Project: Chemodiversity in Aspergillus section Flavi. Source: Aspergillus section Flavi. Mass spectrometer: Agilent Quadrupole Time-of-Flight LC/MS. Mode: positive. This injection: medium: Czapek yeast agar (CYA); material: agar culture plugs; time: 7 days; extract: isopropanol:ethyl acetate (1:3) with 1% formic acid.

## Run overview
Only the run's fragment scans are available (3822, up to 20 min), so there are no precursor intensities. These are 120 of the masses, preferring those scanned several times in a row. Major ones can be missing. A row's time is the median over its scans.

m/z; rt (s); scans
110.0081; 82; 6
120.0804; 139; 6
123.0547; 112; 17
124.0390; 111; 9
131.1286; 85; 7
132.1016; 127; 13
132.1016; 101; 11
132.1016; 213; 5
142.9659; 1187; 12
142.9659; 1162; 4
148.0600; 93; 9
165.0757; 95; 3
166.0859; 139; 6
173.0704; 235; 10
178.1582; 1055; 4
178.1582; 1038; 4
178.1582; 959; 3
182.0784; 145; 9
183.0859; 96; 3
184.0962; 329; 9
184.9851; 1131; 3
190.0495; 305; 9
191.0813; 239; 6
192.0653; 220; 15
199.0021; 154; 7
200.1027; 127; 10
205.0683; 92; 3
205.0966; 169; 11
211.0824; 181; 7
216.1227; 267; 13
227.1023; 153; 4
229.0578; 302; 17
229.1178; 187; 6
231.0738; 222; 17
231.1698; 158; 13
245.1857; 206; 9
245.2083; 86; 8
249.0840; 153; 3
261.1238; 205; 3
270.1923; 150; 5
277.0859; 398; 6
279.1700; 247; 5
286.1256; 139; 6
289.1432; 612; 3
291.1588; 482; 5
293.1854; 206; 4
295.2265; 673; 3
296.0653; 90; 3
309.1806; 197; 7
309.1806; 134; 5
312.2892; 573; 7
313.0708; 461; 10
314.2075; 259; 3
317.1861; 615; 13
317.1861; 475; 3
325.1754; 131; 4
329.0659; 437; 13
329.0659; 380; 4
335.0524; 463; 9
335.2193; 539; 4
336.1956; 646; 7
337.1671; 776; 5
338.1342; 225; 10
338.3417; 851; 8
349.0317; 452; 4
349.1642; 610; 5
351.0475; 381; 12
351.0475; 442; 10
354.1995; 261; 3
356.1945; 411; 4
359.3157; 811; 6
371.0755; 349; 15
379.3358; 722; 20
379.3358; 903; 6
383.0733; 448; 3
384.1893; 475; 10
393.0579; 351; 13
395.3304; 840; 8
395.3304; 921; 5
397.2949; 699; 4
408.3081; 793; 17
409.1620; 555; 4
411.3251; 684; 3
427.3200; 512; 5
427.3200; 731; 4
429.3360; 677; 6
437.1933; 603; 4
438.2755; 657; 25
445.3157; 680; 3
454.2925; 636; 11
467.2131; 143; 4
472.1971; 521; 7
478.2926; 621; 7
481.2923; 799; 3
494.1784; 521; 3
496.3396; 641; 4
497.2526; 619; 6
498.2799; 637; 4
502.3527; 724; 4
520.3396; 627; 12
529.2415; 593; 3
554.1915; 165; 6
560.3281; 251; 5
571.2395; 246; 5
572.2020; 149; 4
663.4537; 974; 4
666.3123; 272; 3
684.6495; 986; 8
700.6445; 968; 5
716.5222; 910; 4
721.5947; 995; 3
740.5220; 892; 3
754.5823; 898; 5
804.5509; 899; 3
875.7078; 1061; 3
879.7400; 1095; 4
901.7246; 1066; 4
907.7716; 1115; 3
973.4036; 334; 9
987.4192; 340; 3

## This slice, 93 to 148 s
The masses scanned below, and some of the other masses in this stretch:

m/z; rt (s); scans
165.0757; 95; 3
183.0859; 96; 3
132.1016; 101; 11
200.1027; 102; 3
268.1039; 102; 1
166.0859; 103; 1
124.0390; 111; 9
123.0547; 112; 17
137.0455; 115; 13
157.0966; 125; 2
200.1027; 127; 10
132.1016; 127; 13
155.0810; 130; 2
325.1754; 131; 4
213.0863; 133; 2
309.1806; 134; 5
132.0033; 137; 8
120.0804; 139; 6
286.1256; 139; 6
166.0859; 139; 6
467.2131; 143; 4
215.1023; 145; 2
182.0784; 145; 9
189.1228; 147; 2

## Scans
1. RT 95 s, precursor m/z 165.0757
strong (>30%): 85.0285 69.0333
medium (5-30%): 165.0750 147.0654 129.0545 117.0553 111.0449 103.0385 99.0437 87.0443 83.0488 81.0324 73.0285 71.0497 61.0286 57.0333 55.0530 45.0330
Ion formula C6H13O5+; adduct and structure open.
Peaks: 45.0330 C2H5O+; 57.0333 C3H5O+; 61.0286 C2H5O2+; 69.0333 C4H5O+; 71.0497 C4H7O+; 73.0285 C3H5O2+; 81.0324 C5H5O+; 83.0488 C5H7O+; 85.0285 C4H5O2+; 87.0443 C4H7O2+; 99.0437 C5H7O2+; 103.0385 C4H7O3+; 117.0553 C5H9O3+; 129.0545 C6H9O3+; 147.0654 C6H11O4+; 165.0750 precursor

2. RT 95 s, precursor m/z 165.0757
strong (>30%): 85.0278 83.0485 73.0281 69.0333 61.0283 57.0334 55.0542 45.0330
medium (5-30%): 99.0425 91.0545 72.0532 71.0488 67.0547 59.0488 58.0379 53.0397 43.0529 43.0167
Ion formula C6H13O5+; adduct and structure open.
Peaks: 45.0330 C2H5O+; 55.0542 C4H7+; 57.0334 C3H5O+; 59.0488 C3H7O+; 61.0283 C2H5O2+; 67.0547 C5H7+; 69.0333 C4H5O+; 71.0488 C4H7O+; 73.0281 C3H5O2+; 83.0485 C5H7O+; 85.0278 C4H5O2+
Chance of each structure: 2-[(1R)-1,2-dihydroxyethyl]oxolane-3,4-diol, OCC(O)C1OCC(O)C1O as [M+H]+, p=0.06; 3,4,5-trihydroxy-2-(hydroxymethyl)pentanal, O=CC(CO)C(O)C(O)CO as [M+H]+, p=0.06; 1,5-anhydro-glucitol, OCC1OCC(O)C(O)C1O as [M+H]+, p=0.04; Arabino-2-deoxyhexose, OCC1OC(O)CC(O)C1O as [M+H]+, p=0.04; Mannitol, OCC(O)C(O)C(O)C(O)CO as [M+H-H2O]+, p=0.03; not listed, p=0.77

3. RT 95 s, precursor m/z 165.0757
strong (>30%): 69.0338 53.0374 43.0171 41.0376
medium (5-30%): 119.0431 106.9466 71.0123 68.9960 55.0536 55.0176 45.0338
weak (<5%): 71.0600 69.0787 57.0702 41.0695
Likely formula C6H12O5 ([M+H]+, ion C6H13O5+).
Peaks: 41.0376 C3H5+; 43.0171 C2H3O+; 45.0338 C2H5O+; 55.0176 C3H3O+; 55.0536 C4H7+; 68.9960 C3HO2+; 69.0338 C4H5O+; 71.0123 C3H3O2+
Chance of each structure for C6H12O5 [M+H]+: 2-[(1R)-1,2-dihydroxyethyl]oxolane-3,4-diol, OCC(O)C1OCC(O)C1O, p=0.27; 1,5-anhydro-glucitol, OCC1OCC(O)C(O)C1O, p=0.14; 1-[(2R)-oxiran-2-yl]butane-1,2,3,4-tetrol, OCC(O)C(O)C(O)C1CO1, p=0.05; not listed, p=0.54

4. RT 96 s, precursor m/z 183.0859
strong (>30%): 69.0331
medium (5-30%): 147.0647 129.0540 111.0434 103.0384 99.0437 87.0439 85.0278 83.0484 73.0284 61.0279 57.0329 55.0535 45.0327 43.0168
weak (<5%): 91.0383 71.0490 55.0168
[M+H]+ of C6H14O6. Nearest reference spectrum Mannitol, OCC(O)C(O)C(O)C(O)CO; the fit is partial, so an isomer is as likely. Belongs to Organic oxygen compounds / Organooxygen compounds.
Peaks: 55.0168 C3H3O+; 55.0535 C4H7+; 57.0329 C3H5O+; 61.0279 C2H5O2+; 69.0331 C4H5O+; 71.0490 C4H7O+; 73.0284 C3H5O2+; 83.0484 C5H7O+; 85.0278 C4H5O2+; 87.0439 C4H7O2+; 91.0383 C3H7O3+; 99.0437 C5H7O2+; 103.0384 C4H7O3+; 111.0434 C6H7O2+; 129.0540 C6H9O3+; 147.0647 C6H11O4+

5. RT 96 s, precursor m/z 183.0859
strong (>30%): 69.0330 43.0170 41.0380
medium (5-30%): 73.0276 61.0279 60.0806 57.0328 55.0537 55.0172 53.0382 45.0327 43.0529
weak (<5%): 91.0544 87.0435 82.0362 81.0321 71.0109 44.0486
[M+H]+ of C6H14O6. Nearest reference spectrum Mannitol, OCC(O)C(O)C(O)C(O)CO; the fit is partial, so an isomer is as likely. Belongs to Organic oxygen compounds > Organooxygen compounds.
Peaks: 41.0380 C3H5+; 43.0170 C2H3O+; 45.0327 C2H5O+; 53.0382 C4H5+; 55.0172 C3H3O+; 55.0537 C4H7+; 57.0328 C3H5O+; 61.0279 C2H5O2+; 69.0330 C4H5O+; 73.0276 C3H5O2+; 87.0435 C4H7O2+

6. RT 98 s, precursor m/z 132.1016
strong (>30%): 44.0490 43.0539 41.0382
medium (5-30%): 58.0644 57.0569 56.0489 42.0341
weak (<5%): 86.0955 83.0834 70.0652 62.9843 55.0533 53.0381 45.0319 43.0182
Likely formula C6H13NO2 ([M+H]+, ion C6H14NO2+). Likely class: Carboxylic acids and derivatives.
Peaks: 41.0382 C3H5+; 42.0341 C2H4N+; 43.0539 C3H7+; 44.0490 C2H6N+; 55.0533 C4H7+; 56.0489 C3H6N+; 58.0644 C3H8N+
Chance of each structure for C6H13NO2 [M+H]+: Leucine, CC(C)CC(N)C(=O)O, p=0.40; Isoleucine, CCC(C)C(N)C(=O)O, p=0.20; not listed, p=0.40

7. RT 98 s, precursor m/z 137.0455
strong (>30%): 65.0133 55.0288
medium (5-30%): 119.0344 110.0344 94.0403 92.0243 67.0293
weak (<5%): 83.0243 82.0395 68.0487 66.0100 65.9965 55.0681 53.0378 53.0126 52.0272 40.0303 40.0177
[M+H]+, C5H4N4O, O=c1[nH]cnc2[nH]cnc12, Hypoxanthine [level 2].
Peaks: 40.0177 C2H2N+; 53.0126 C2HN2+; 55.0288 C2H3N2+; 65.0133 C3HN2+; 67.0293 C3H3N2+; 82.0395 C3H4N3+; 83.0243 C3H3N2O+; 92.0243 C4H2N3+; 94.0403 C4H4N3+; 110.0344 C4H4N3O+; 119.0344 C5H3N4+

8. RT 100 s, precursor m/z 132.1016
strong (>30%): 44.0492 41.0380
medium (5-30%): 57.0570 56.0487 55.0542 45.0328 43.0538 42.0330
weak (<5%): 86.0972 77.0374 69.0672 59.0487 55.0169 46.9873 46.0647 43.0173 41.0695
Likely formula C6H13NO2 ([M+H]+, ion C6H14NO2+). Likely class: Carboxylic acids and derivatives.
Peaks: 41.0380 C3H5+; 42.0330 C2H4N+; 43.0538 C3H7+; 44.0492 C2H6N+; 45.0328 C2H5O+; 55.0542 C4H7+; 56.0487 C3H6N+
Chance of each structure for C6H13NO2 [M+H]+: Leucine, CC(C)CC(N)C(=O)O, p=0.40; Isoleucine, CCC(C)C(N)C(=O)O, p=0.20; not listed, p=0.40

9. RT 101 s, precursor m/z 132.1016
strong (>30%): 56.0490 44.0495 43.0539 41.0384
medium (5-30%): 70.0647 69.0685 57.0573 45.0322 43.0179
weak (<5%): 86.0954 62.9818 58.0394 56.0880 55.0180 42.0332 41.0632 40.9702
Likely formula C6H13NO2 ([M+H]+, ion C6H14NO2+). Likely class: Carboxylic acids and derivatives.
Peaks: 41.0384 C3H5+; 42.0332 C2H4N+; 43.0179 C2H3O+; 43.0539 C3H7+; 44.0495 C2H6N+; 56.0490 C3H6N+; 70.0647 C4H8N+
Chance of each structure for C6H13NO2 [M+H]+: Leucine, CC(C)CC(N)C(=O)O, p=0.40; Isoleucine, CCC(C)C(N)C(=O)O, p=0.20; not listed, p=0.40

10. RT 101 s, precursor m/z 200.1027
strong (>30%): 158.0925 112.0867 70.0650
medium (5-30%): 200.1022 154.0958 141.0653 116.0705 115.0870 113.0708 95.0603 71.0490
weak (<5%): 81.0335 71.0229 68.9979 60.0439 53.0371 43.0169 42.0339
Likely formula C8H13N3O3 ([M+H]+, ion C8H14N3O3+). Likely class: Carboxylic acids and derivatives.
Peaks: 70.0650 C4H8N+; 71.0490 C4H7O+; 95.0603 C5H7N2+; 112.0867 C5H10N3+; 113.0708 C5H9N2O+; 115.0870 C5H11N2O+; 116.0705 C5H10NO2+; 141.0653 C6H9N2O2+; 158.0925 C6H12N3O2+; 200.1022 precursor
Chance of each structure for C8H13N3O3 [M+H]+: CC(=O)NC1=NCCCC(C(=O)O)N1 (in silico), p=0.10; not listed, p=0.90

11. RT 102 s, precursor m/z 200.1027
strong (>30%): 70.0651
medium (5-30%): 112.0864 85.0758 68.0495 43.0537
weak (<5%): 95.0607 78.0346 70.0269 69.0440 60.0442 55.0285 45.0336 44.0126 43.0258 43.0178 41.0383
Likely formula C8H13N3O3 ([M+H]+, ion C8H14N3O3+). Likely class: Carboxylic acids and derivatives.
Peaks: 43.0178 C2H3O+; 43.0537 C3H7+; 44.0126 CH2NO+; 68.0495 C4H6N+; 70.0651 C4H8N+; 85.0758 C4H9N2+; 112.0864 C5H10N3+
Chance of each structure for C8H13N3O3 [M+H]+: CC(=O)NC(CCCNC#N)C(=O)O (in silico), p=0.10; not listed, p=0.90

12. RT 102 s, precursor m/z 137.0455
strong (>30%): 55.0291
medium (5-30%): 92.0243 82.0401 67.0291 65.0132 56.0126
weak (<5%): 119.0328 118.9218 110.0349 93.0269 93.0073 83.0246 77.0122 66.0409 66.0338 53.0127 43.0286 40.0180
C5H4N4O, seen as [M+H]+. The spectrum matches Hypoxanthine, O=c1[nH]cnc2[nH]cnc12 (MSI level 2). Belongs to Imidazopyrimidines.
Peaks: 40.0180 C2H2N+; 53.0127 C2HN2+; 55.0291 C2H3N2+; 56.0126 C2H2NO+; 65.0132 C3HN2+; 67.0291 C3H3N2+; 82.0401 C3H4N3+; 83.0246 C3H3N2O+; 92.0243 C4H2N3+; 93.0073 C4HN2O+; 110.0349 C4H4N3O+

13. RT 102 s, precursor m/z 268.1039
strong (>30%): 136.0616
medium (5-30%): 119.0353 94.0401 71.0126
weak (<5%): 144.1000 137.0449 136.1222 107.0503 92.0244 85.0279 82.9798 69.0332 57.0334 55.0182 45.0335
C10H13N5O4, seen as [M+H]+. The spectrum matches Adenosine, Nc1ncnc2c1ncn2C1OC(CO)C(O)C1O (MSI level 2).
Peaks: 55.0182 C3H3O+; 57.0334 C3H5O+; 92.0244 C4H2N3+; 94.0401 C4H4N3+; 119.0353 C5H3N4+; 136.0616 C5H6N5+ protonated adenine

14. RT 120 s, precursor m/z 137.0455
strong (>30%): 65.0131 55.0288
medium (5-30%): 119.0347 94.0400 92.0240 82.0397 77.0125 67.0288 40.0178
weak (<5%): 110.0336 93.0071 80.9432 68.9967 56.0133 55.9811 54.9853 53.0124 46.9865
Putatively Hypoxanthine (C5H4N4O, [M+H]+): O=c1[nH]cnc2[nH]cnc12.
Peaks: 40.0178 C2H2N+; 55.0288 C2H3N2+; 65.0131 C3HN2+; 67.0288 C3H3N2+; 77.0125 C4HN2+; 82.0397 C3H4N3+; 92.0240 C4H2N3+; 94.0400 C4H4N3+; 119.0347 C5H3N4+

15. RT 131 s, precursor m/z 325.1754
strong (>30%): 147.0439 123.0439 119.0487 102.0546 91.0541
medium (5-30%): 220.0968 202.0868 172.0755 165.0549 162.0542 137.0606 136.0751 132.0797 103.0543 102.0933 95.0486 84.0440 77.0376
Ion formula C16H25N2O5+; adduct and structure open.
Peaks: 77.0376 C6H5+; 84.0440 C4H6NO+; 91.0541 C7H7+; 95.0486 C6H7O+; 102.0546 C4H8NO2+; 103.0543 C8H7+; 119.0487 C8H7O+; 123.0439 C7H7O2+; 132.0797 C9H10N+; 136.0751 C8H10NO+; 147.0439 C9H7O2+; 162.0542 C9H8NO2+; 165.0549 C9H9O3+; 172.0755 C11H10NO+; 220.0968 C12H14NO3+
Chance of each structure for C16H25N2O5 [M]+: C[N+](C)(C)CC(O)CC(=O)NC(Cc1ccc(O)cc1)C(=O)O (in silico), p=0.22; not listed, p=0.78

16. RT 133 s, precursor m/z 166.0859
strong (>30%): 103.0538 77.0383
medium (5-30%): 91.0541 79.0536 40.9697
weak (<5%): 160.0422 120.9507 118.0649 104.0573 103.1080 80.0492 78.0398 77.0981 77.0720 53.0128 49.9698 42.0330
Level 3: C9H11NO2 | [M+H]+ | Phenylalanine or isomer | NC(Cc1ccccc1)C(=O)O. Belongs to Organic acids and derivatives > Carboxylic acids and derivatives.
Peaks: 42.0330 C2H4N+; 77.0383 C6H5+; 79.0536 C6H7+; 91.0541 C7H7+; 103.0538 C8H7+; 118.0649 C8H8N+

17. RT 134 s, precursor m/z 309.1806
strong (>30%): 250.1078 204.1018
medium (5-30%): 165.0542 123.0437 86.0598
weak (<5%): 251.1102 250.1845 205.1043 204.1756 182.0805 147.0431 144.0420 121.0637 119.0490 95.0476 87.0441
Likely formula C16H25N2O4 ([M]+, ion C16H25N2O4+). Likely class: Carboxylic acids and derivatives.
Peaks: 86.0598 C4H8NO+; 123.0437 C7H7O2+; 147.0431 C9H7O2+; 165.0542 C9H9O3+; 204.1018 C12H14NO2+; 250.1078 C13H16NO4+
Chance of each structure for C16H25N2O4 [M]+: C[N+](C)(C)CCCC(=O)NC(Cc1ccc(O)cc1)C(=O)O (in silico), p=0.23; not listed, p=0.77

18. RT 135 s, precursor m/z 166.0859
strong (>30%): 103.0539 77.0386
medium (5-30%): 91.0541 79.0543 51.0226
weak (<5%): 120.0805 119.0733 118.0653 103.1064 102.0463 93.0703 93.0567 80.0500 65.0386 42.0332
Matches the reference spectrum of Phenylalanine. Formula C9H11NO2, ion [M+H]+, structure NC(Cc1ccccc1)C(=O)O.
Peaks: 42.0332 C2H4N+; 51.0226 C4H3+; 65.0386 C5H5+; 77.0386 C6H5+ phenyl; 79.0543 C6H7+ from *c1ccccc1; 91.0541 C7H7+ benzyl/tropylium; 93.0703 C7H9+ from *Cc1ccccc1; 103.0539 C8H7+; 118.0653 C8H8N+; 120.0805 C8H10N+ phenylalanine immonium

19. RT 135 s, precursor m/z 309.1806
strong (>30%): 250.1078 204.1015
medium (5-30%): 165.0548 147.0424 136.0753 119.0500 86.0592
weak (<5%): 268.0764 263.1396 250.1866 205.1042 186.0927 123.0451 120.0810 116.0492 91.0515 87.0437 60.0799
Likely formula C16H25N2O4 ([M]+, ion C16H25N2O4+). Likely class: Carboxylic acids and derivatives.
Peaks: 60.0799 C3H10N+; 86.0592 C4H8NO+; 136.0753 C8H10NO+; 165.0548 C9H9O3+; 204.1015 C12H14NO2+; 250.1078 C13H16NO4+
Chance of each structure for C16H25N2O4 [M]+: C[N+](C)(C)CCCC(=O)NC(Cc1ccc(O)cc1)C(=O)O (in silico), p=0.23; not listed, p=0.77

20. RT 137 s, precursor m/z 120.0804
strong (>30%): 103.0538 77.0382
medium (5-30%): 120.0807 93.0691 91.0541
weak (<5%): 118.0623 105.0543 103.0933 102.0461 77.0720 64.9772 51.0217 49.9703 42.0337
Ion formula C8H10N+; adduct and structure open.
Peaks: 42.0337 C2H4N+; 77.0382 C6H5+; 91.0541 C7H7+; 93.0691 C7H9+; 103.0538 C8H7+; 120.0807 precursor

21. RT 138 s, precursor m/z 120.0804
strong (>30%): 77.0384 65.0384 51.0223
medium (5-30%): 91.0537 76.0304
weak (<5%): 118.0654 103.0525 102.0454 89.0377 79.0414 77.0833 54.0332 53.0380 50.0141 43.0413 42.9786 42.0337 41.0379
Ion formula C8H10N+; adduct and structure open. Likely class: Benzene and substituted derivatives.
Peaks: 41.0379 C3H5+; 42.0337 C2H4N+; 51.0223 C4H3+; 65.0384 C5H5+; 77.0384 C6H5+; 91.0537 C7H7+

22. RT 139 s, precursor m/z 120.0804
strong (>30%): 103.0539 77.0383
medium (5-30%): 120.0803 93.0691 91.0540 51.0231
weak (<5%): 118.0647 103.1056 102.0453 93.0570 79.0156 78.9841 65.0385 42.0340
Ion formula C8H10N+; adduct and structure open.
Peaks: 51.0231 C4H3+; 77.0383 C6H5+; 91.0540 C7H7+; 93.0691 C7H9+; 103.0539 C8H7+; 120.0803 precursor

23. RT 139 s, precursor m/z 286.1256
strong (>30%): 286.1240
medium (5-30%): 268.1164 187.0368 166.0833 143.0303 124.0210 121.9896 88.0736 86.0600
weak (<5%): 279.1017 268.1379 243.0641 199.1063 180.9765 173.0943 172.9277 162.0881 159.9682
Likely formula C11H21NO6 ([M+Na]+, ion C11H21NNaO6+). Likely class: Organooxygen compounds. This ion alone may not settle the call.
Peaks: 86.0600 C4H8NO+; 143.0303 C4H8NaO4+; 162.0881 C8H13NNaO+; 166.0833 C7H13NNaO2+; 268.1164 C11H19NNaO5+; 286.1240 precursor

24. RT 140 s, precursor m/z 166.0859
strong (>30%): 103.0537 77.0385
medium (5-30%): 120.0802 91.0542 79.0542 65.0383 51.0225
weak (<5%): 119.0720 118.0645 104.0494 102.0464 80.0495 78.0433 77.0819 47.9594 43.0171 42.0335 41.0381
Level 2: Phenylalanine | C9H11NO2 | [M+H]+ | NC(Cc1ccccc1)C(=O)O.
Peaks: 42.0335 C2H4N+; 51.0225 C4H3+; 65.0383 C5H5+; 77.0385 C6H5+ phenyl; 79.0542 C6H7+ from *c1ccccc1; 91.0542 C7H7+ benzyl/tropylium; 103.0537 C8H7+; 118.0645 C8H8N+; 120.0802 C8H10N+ phenylalanine immonium

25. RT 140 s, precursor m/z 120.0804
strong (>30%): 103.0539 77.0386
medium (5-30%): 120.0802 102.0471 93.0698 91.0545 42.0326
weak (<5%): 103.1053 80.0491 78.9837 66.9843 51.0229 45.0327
Ion formula C8H10N+; adduct and structure open.
Peaks: 77.0386 C6H5+; 91.0545 C7H7+; 93.0698 C7H9+; 103.0539 C8H7+; 120.0802 precursor

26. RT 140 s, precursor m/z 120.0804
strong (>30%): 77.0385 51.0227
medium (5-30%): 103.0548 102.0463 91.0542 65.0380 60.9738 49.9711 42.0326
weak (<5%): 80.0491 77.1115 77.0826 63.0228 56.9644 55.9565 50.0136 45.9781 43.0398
Ion formula C8H10N+; adduct and structure open. Likely class: Benzene and substituted derivatives.
Peaks: 51.0227 C4H3+; 63.0228 C5H3+; 65.0380 C5H5+; 77.0385 C6H5+; 91.0542 C7H7+; 103.0548 C8H7+

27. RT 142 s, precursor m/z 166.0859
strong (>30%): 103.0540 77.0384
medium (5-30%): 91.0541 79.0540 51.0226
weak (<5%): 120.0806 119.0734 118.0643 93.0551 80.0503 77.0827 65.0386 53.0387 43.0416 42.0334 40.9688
[M+H]+ of Phenylalanine (C9H11NO2); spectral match. NC(Cc1ccccc1)C(=O)O.
Peaks: 42.0334 C2H4N+; 51.0226 C4H3+; 65.0386 C5H5+; 77.0384 C6H5+ phenyl; 79.0540 C6H7+ from *c1ccccc1; 91.0541 C7H7+ benzyl/tropylium; 103.0540 C8H7+; 118.0643 C8H8N+; 120.0806 C8H10N+ phenylalanine immonium

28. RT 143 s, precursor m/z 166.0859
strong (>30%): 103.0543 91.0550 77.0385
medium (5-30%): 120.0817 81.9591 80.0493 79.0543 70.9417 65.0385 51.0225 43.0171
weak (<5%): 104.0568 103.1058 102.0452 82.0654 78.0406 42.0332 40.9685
C9H11NO2, seen as [M+H]+. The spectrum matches Phenylalanine, C(N)(Cc1ccccc1)C(=O)O (MSI level 2). Compound class: Organic acids and derivatives / Carboxylic acids and derivatives.
Peaks: 42.0332 C2H4N+; 51.0225 C4H3+; 65.0385 C5H5+; 77.0385 C6H5+ phenyl; 79.0543 C6H7+ from *c1ccccc1; 91.0550 C7H7+ benzyl/tropylium; 103.0543 C8H7+

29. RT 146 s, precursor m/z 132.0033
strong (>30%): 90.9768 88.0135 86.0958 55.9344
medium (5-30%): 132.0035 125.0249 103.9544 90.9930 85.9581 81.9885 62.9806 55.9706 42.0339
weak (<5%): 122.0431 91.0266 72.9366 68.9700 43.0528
Reads as salt cluster ion (C3H4NO2Na2+). A better scan would help confirm this.

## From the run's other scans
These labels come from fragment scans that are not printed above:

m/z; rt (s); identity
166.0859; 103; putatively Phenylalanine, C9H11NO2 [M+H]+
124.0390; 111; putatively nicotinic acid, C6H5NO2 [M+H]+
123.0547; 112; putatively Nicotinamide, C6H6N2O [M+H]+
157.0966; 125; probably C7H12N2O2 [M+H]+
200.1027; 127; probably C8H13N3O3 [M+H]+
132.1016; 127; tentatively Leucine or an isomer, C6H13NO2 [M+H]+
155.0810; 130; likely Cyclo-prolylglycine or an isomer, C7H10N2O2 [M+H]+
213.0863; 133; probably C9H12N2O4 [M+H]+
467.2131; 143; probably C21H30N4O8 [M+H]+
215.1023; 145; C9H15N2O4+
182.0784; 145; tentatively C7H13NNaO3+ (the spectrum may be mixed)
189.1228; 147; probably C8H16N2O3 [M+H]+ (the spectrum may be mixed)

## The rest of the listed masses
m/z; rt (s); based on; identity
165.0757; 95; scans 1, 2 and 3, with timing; probably [M+H-H2O]+ of the molecule that gives 183.0859 (tentatively Mannitol or an isomer)
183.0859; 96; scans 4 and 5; tentatively Mannitol or an isomer, C6H14O6 [M+H]+
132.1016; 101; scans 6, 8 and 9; probably C6H13NO2 [M+H]+
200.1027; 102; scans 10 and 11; probably C8H13N3O3 [M+H]+
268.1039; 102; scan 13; putatively Adenosine, C10H13N5O4 [M+H]+
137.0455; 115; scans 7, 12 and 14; putatively Hypoxanthine, C5H4N4O [M+H]+
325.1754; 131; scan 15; C16H25N2O5+
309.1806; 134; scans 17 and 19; probably C16H25N2O4 [M]+
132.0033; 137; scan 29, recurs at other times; probably a salt cluster ion (perhaps background, or a peak's tail)
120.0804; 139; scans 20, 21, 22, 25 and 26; C8H10N+
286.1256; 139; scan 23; probably C11H21NO6 [M+Na]+
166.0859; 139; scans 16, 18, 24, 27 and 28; putatively Phenylalanine, C9H11NO2 [M+H]+

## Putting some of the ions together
- At 96 s, 2 masses probably come from one molecule, tentatively Mannitol or an isomer (C6H14O6): 183.0859 [M+H]+ and 165.0757 [M+H-H2O]+.